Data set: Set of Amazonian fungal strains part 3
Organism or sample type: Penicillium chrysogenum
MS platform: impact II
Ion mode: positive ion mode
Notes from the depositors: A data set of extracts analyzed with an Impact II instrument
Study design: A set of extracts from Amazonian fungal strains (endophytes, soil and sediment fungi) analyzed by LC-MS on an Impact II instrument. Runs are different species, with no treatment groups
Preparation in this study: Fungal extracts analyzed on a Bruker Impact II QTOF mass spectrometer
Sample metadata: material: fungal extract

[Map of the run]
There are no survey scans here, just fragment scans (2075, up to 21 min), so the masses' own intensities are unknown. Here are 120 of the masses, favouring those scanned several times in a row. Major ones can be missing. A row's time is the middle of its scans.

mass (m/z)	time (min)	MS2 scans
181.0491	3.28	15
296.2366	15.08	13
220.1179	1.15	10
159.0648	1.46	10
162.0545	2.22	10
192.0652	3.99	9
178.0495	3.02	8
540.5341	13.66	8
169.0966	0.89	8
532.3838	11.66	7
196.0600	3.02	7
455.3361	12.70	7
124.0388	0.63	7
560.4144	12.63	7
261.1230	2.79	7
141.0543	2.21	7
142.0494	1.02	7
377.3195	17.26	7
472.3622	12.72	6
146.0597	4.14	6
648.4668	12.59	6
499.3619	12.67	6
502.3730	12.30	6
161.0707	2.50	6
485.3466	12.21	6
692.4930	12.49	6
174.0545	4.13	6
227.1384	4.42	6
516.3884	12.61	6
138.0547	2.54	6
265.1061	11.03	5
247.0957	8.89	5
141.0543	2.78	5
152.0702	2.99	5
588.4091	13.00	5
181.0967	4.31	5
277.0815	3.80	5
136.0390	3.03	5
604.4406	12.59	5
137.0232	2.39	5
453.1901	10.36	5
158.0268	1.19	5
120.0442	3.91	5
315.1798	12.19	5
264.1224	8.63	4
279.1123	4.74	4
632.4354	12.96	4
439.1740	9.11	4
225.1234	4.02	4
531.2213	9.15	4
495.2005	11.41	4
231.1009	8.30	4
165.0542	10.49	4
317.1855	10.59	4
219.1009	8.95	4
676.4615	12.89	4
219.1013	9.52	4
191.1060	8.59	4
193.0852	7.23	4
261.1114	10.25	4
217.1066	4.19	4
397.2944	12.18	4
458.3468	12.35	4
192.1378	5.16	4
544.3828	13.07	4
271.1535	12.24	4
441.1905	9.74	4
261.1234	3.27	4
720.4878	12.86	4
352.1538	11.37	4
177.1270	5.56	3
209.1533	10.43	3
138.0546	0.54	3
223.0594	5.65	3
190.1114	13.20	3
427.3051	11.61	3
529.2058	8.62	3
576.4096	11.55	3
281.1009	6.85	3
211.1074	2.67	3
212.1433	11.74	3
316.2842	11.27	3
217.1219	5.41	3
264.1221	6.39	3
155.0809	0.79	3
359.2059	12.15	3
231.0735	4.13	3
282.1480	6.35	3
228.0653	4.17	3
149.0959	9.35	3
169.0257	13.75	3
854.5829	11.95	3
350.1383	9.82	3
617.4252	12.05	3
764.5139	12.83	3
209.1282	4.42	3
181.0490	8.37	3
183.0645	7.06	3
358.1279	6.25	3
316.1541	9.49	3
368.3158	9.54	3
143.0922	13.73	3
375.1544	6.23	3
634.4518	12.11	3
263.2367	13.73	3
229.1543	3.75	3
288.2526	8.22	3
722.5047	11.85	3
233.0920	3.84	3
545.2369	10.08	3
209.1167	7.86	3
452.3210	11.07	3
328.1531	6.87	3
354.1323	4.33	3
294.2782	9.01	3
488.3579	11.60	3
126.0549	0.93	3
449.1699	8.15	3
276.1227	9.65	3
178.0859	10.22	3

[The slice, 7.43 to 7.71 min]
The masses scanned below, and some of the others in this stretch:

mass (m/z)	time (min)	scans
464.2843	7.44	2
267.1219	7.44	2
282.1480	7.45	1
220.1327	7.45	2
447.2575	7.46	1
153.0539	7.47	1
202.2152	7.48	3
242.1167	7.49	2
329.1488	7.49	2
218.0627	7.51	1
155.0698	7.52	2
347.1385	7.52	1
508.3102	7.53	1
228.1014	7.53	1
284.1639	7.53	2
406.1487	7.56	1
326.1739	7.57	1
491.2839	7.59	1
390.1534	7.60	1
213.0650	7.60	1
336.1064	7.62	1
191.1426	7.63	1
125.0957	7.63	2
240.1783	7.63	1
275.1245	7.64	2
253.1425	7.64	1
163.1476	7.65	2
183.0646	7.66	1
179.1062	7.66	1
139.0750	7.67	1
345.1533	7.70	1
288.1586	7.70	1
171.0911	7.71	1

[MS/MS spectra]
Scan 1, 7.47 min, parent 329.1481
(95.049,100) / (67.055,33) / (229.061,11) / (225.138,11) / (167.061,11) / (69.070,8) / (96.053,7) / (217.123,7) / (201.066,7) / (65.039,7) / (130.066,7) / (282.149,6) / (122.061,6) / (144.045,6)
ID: Likely formula C18H20N2O4 ([M+H]+, ion C18H21N2O4+). Estimated probability 0.83.
Assigned peaks:
  229.061 = C12H9N2O3+
  225.138 = C15H17N2+
  217.123 = C14H17O2+
  201.066 = C11H9N2O2+
  167.061 = C11H7N2+
  144.045 = C9H6NO+
  130.066 = C9H8N+
  95.049 = C6H7O+
  69.070 = C5H9+
  67.055 = C5H7+
  65.039 = C5H5+

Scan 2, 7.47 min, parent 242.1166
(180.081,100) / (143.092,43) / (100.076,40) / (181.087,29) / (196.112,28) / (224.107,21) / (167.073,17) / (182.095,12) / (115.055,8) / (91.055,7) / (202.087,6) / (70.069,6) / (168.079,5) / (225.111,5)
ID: Likely formula C15H15NO2 ([M+H]+, ion C15H16NO2+). Estimated probability 0.97.
Candidates for C15H15NO2 [M+H]+, with the chance of each:
  Mefenamic acid, Cc1cccc(Nc2ccccc2C(=O)O)c1C 0.12
  2-[2-(2-methylanilino)phenyl]acetic acid, Cc1ccccc1Nc1ccccc1CC(=O)O 0.04
  something else 0.84
Assigned peaks:
  224.107 = C15H14NO+
  202.087 = C12H12NO2+
  196.112 = C14H14N+
  180.081 = C13H10N+
  167.073 = C12H9N+•
  115.055 = C9H7+
  100.076 = C5H10NO+
  91.055 = C7H7+

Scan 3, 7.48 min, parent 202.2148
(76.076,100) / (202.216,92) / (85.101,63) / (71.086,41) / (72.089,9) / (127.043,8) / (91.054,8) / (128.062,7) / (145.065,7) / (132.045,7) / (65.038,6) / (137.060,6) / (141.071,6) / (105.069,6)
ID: Likely formula C12H27NO ([M+H]+, ion C12H28NO+). Estimated probability 0.83.
Assigned peaks:
  202.216 = C12H28NO+ precursor
  85.101 = C6H13+
  76.076 = C3H10NO+
  71.086 = C5H11+

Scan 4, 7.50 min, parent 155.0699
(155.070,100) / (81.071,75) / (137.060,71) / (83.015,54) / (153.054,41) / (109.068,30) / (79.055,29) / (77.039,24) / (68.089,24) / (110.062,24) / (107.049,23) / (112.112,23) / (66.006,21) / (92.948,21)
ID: The ion is C8H11O3+.

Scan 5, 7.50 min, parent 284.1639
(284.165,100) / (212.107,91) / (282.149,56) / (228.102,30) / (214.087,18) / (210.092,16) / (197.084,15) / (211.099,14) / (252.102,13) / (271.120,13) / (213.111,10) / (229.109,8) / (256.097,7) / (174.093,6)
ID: The ion is C18H22NO2+. Estimated probability 0.97.
Assigned peaks:
  284.165 = C18H22NO2+ precursor
  228.102 = C14H14NO2+
  214.087 = C13H12NO2+
  212.107 = C14H14NO+
  211.099 = C14H13NO+•
  210.092 = C14H12NO+
  197.084 = C13H11NO+•
  174.093 = C11H12NO+

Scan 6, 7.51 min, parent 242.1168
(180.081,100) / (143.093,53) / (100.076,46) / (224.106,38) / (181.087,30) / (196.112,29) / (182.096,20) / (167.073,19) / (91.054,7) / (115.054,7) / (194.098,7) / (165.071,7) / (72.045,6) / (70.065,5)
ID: Likely formula C15H15NO2 ([M+H]+, ion C15H16NO2+). Estimated probability 0.97.
Candidates for C15H15NO2 [M+H]+, with the chance of each:
  Mefenamic acid, Cc1cccc(Nc2ccccc2C(=O)O)c1C 0.12
  2-[2-(2-methylanilino)phenyl]acetic acid, Cc1ccccc1Nc1ccccc1CC(=O)O 0.04
  something else 0.84
Assigned peaks:
  224.106 = C15H14NO+
  196.112 = C14H14N+
  182.096 = C13H12N+
  180.081 = C13H10N+
  167.073 = C12H9N+•
  115.054 = C9H7+
  100.076 = C5H10NO+
  91.054 = C7H7+
  72.045 = C3H6NO+
  70.065 = C4H8N+

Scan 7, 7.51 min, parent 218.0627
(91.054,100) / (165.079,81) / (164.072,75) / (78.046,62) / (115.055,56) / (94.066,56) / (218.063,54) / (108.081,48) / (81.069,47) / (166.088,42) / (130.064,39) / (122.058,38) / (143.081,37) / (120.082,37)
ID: Fragments with one fitting formula: 115.055 C9H7+, 94.066 C6H8N+, 91.054 C7H7+.

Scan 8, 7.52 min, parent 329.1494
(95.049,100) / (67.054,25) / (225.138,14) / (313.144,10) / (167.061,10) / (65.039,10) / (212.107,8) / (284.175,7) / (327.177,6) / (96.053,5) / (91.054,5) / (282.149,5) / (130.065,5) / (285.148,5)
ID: Likely formula C18H20N2O4 ([M+H]+, ion C18H21N2O4+). This scan alone may not settle the call. Estimated probability 0.75.
Assigned peaks:
  225.138 = C15H17N2+
  212.107 = C14H14NO+
  167.061 = C11H7N2+
  130.065 = C9H8N+
  95.049 = C6H7O+
  91.054 = C7H7+
  67.054 = C5H7+
  65.039 = C5H5+

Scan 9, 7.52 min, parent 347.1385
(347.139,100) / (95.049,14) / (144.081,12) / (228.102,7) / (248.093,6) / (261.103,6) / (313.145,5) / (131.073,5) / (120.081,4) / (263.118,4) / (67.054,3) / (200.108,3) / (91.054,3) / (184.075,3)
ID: Fragments with one fitting formula: 144.081 C10H10N+, 120.081 C8H10N+, 91.054 C7H7+, 67.054 C5H7+.

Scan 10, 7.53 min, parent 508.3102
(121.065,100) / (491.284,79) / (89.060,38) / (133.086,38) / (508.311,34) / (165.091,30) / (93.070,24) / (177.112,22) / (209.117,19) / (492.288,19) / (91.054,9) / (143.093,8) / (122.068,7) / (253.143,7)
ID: Likely OCCOCCOCCOCCOCCOCCOCCOCCOCCOc1ccccc1 (C24H42O10, [M+NH4]+). Estimated probability 0.74.
Candidates for C24H42O10 [M+NH4]+, with the chance of each:
  OCCOCCOCCOCCOCCOCCOCCOCCOCCOc1ccccc1 0.74
  something else 0.26
Assigned peaks:
  508.311 = C24H46NO10+ precursor
  491.284 = C24H43O10+
  253.143 = C14H21O4+ (piece *CCOCCOCCOCCOc1ccccc1)
  209.117 = C12H17O3+ (piece *CCOCCOCCOc1ccccc1)
  177.112 = C8H17O4+ (piece *CCOCCOCCOCCO)
  165.091 = C10H13O2+ (piece *CCOCCOc1ccccc1)
  133.086 = C6H13O3+ (piece *CCOCCOCCO)
  121.065 = C8H9O+ (piece *CCOc1ccccc1)
  93.070 = C7H9+
  91.054 = C7H7+
  89.060 = C4H9O2+ (piece *CCOCCO)

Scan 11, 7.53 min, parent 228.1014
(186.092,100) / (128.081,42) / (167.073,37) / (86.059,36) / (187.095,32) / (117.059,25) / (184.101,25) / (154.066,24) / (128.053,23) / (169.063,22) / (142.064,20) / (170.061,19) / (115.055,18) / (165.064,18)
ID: Ion formula probably C14H14NO2+. Estimated probability 0.90.
Assigned peaks:
  186.092 = C12H12NO+
  167.073 = C12H9N+•
  154.066 = C11H8N+
  115.055 = C9H7+
  86.059 = C4H8NO+

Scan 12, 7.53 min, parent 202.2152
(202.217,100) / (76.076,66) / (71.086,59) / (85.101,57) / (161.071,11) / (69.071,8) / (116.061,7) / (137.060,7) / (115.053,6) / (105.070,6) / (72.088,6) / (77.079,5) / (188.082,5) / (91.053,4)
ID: Likely formula C12H27NO ([M+H]+, ion C12H28NO+). This scan alone may not settle the call. Estimated probability 0.92.
Assigned peaks:
  202.217 = C12H28NO+ precursor
  85.101 = C6H13+
  76.076 = C3H10NO+
  71.086 = C5H11+

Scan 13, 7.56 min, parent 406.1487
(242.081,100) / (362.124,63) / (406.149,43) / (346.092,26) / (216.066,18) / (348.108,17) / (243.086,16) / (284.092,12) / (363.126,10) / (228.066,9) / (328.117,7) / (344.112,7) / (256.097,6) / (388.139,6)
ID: Likely formula C20H23NO8 ([M+H]+, ion C20H24NO8+). Estimated probability 0.90.
Assigned peaks:
  406.149 = C20H24NO8+ precursor
  388.139 = C20H22NO7+
  362.124 = C18H20NO7+
  348.108 = C17H18NO7+
  346.092 = C17H16NO7+
  344.112 = C18H18NO6+
  328.117 = C18H18NO5+
  284.092 = C16H14NO4+
  256.097 = C15H14NO3+
  242.081 = C14H12NO3+
  228.066 = C13H10NO3+
  216.066 = C12H10NO3+

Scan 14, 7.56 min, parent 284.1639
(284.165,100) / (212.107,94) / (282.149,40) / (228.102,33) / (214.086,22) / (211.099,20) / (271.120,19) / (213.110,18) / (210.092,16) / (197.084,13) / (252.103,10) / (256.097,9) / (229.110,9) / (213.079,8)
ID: The ion is C18H22NO2+. Estimated probability 0.97.
Assigned peaks:
  284.165 = C18H22NO2+ precursor
  228.102 = C14H14NO2+
  214.086 = C13H12NO2+
  212.107 = C14H14NO+
  211.099 = C14H13NO+•
  210.092 = C14H12NO+
  197.084 = C13H11NO+•

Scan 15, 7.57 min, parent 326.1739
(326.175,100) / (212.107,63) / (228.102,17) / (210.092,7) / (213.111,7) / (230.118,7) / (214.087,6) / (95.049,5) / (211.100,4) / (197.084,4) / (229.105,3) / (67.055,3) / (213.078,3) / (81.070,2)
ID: Likely formula C20H23NO3 ([M+H]+, ion C20H24NO3+). Estimated probability 0.82.
Assigned peaks:
  326.175 = C20H24NO3+ precursor
  230.118 = C14H16NO2+
  228.102 = C14H14NO2+
  214.087 = C13H12NO2+
  212.107 = C14H14NO+
  210.092 = C14H12NO+
  95.049 = C6H7O+
  67.055 = C5H7+

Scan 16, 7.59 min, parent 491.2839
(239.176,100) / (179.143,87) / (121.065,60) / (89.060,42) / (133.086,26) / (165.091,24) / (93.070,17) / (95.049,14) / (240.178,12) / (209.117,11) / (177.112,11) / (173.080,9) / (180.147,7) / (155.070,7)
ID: Elutes with scan 10, and together they fit one molecule, C24H42O10, as [M+NH4]+ there and [M+H]+ here. That would make the ion C24H43O10+.
Candidates for C24H42O10 [M+H]+, with the chance of each:
  OCCOCCOCCOCCOCCOCCOCCOCCOCCOc1ccccc1 0.29
  something else 0.71
Assigned peaks:
  209.117 = C12H17O3+
  179.143 = C12H19O+
  177.112 = C8H17O4+
  173.080 = C8H13O4+
  165.091 = C10H13O2+
  155.070 = C8H11O3+
  133.086 = C6H13O3+
  121.065 = C8H9O+
  95.049 = C6H7O+
  93.070 = C7H9+
  89.060 = C4H9O2+

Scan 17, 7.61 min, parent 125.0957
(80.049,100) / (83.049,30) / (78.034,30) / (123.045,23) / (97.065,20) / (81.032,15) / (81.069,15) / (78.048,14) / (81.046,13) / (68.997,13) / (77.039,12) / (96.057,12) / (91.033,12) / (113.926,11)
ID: Likely formula C8H12O ([M+H]+, ion C8H13O+). Some main peaks are unassigned, so the spectrum may be mixed.

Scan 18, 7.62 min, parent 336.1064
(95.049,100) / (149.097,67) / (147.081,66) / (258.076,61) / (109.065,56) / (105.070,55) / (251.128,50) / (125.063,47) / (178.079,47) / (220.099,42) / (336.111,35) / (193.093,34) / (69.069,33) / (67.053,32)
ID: Fragments with one fitting formula: 149.097 C10H13O+, 109.065 C7H9O+, 105.070 C8H9+.

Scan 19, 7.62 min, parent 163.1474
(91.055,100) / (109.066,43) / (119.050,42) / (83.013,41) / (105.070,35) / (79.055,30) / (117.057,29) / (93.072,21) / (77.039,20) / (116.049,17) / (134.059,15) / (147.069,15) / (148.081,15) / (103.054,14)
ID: Ion formula probably C12H19+. Some main peaks are unassigned, so the spectrum may be mixed.

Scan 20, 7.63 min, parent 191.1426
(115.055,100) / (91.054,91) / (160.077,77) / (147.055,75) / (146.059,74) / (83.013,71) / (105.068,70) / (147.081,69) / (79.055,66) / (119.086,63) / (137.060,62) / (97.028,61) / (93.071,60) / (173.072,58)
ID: Ion formula probably C13H19O+. Some main peaks are unassigned, so the spectrum may be mixed.

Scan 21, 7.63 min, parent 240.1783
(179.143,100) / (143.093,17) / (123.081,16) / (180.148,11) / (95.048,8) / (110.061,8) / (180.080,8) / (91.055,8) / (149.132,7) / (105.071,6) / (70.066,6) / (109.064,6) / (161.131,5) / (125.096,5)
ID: Fragments with one fitting formula: 149.132 C11H17+.

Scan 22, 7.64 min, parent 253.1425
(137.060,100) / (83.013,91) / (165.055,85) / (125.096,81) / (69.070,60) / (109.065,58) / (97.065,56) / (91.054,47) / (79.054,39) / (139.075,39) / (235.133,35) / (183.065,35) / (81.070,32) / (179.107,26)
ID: The ion is C14H21O4+. Estimated probability 1.00.
Assigned peaks:
  235.133 = C14H19O3+
  183.065 = C9H11O4+
  179.107 = C11H15O2+
  165.055 = C9H9O3+
  139.075 = C8H11O2+
  137.060 = C8H9O2+
  125.096 = C8H13O+
  109.065 = C7H9O+
  97.065 = C6H9O+
  91.054 = C7H7+
  83.013 = C4H3O2+
  81.070 = C6H9+
  79.054 = C6H7+
  69.070 = C5H9+

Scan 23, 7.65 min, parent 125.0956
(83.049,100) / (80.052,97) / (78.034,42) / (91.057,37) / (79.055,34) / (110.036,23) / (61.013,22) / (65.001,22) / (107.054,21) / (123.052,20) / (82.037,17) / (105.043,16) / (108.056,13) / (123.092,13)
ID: Mass differences fit C3H6 to 83.049, C2H6O to 79.055. Fragments with one fitting formula: 79.055 C6H7+.

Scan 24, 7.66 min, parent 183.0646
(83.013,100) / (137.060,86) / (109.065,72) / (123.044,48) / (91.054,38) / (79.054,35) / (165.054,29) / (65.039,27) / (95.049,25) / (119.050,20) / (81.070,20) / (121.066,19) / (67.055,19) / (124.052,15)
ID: The ion is C9H11O4+. Estimated probability 1.00.
Assigned peaks:
  165.054 = C9H9O3+
  137.060 = C8H9O2+
  124.052 = C7H8O2+•
  123.044 = C7H7O2+
  119.050 = C8H7O+
  109.065 = C7H9O+
  95.049 = C6H7O+
  91.054 = C7H7+
  83.013 = C4H3O2+
  81.070 = C6H9+
  79.054 = C6H7+
  67.055 = C5H7+
  65.039 = C5H5+

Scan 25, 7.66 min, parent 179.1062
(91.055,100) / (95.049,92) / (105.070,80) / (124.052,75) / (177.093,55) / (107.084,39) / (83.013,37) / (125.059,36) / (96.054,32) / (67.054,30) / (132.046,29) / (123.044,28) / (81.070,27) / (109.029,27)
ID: The ion is C11H15O2+. Estimated probability 1.00.
Assigned peaks:
  124.052 = C7H8O2+•
  123.044 = C7H7O2+
  109.029 = C6H5O2+
  105.070 = C8H9+
  95.049 = C6H7O+
  91.055 = C7H7+
  83.013 = C4H3O2+
  81.070 = C6H9+
  67.054 = C5H7+

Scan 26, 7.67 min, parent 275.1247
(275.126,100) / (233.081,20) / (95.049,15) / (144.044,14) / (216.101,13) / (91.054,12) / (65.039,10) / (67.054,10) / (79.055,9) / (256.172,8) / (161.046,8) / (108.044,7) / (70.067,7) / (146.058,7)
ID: Fragments with one fitting formula: 91.054 C7H7+, 67.054 C5H7+, 65.039 C5H5+.

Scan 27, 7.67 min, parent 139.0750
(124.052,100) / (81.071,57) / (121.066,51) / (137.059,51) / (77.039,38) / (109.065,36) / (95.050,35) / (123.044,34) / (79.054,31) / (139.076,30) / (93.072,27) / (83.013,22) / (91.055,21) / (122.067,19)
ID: The ion is C8H11O2+. Estimated probability 1.00.
Assigned peaks:
  139.076 = C8H11O2+ precursor
  124.052 = C7H8O2+•
  123.044 = C7H7O2+
  109.065 = C7H9O+
  95.050 = C6H7O+
  91.055 = C7H7+
  83.013 = C4H3O2+
  81.071 = C6H9+
  79.054 = C6H7+
  77.039 = C6H5+

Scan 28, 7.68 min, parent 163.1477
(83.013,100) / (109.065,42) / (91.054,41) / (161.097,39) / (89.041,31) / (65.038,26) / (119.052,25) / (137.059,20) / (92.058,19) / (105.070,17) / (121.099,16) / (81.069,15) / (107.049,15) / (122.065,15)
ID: Ion formula probably C12H19+. Some main peaks are unassigned, so the spectrum may be mixed.

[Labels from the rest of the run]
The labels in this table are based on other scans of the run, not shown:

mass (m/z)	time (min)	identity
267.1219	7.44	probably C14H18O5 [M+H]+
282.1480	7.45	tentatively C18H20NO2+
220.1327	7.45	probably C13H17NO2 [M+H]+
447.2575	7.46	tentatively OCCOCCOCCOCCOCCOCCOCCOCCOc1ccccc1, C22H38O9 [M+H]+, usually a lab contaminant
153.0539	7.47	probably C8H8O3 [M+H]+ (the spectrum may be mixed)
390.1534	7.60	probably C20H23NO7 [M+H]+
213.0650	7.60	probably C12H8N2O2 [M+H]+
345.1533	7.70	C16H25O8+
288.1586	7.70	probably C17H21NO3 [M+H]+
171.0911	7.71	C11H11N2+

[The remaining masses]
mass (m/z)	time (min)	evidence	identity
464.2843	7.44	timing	probably [M+NH4]+ of the molecule that gives 447.2575 (tentatively OCCOCCOCCOCCOCCOCCOCCOCCOc1ccccc1), usually a lab contaminant
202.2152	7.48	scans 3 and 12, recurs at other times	probably C12H27NO [M+H]+ (perhaps background, or a peak's tail)
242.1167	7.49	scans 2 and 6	probably C15H15NO2 [M+H]+
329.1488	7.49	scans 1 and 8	probably C18H20N2O4 [M+H]+
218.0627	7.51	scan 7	unknown
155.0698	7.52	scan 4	probably C8H11O3+
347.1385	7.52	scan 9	unknown
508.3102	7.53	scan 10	likely OCCOCCOCCOCCOCCOCCOCCOCCOCCOc1ccccc1, C24H42O10 [M+NH4]+, usually a lab contaminant
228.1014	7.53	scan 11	tentatively C14H14NO2+
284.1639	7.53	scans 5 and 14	C18H22NO2+
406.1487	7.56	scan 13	probably C20H23NO8 [M+H]+
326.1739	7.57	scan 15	probably C20H23NO3 [M+H]+
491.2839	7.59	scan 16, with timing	probably [M+H]+ of the molecule that gives 508.3102 (likely OCCOCCOCCOCCOCCOCCOCCOCCOCCOc1ccccc1), usually a lab contaminant
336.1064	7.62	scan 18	unknown
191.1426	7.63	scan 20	tentatively C13H19O+ (the spectrum may be mixed)
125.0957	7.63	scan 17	probably C8H12O [M+H]+ (the spectrum may be mixed)
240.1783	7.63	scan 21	unknown
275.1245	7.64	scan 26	unknown
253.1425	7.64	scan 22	C14H21O4+
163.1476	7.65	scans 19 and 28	tentatively C12H19+ (the spectrum may be mixed)
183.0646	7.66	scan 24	C9H11O4+
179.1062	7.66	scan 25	C11H15O2+
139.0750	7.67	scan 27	C8H11O2+

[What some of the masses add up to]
- At 7.46 min, 2 masses probably come from one molecule, tentatively OCCOCCOCCOCCOCCOCCOCCOCCOc1ccccc1 (C22H38O9), usually a lab contaminant: 447.2575 [M+H]+ and 464.2843 [M+NH4]+.
- At 7.53 min, 2 masses probably come from one molecule, likely OCCOCCOCCOCCOCCOCCOCCOCCOCCOc1ccccc1 (C24H42O10), usually a lab contaminant: 508.3102 [M+NH4]+ and 491.2839 [M+H]+.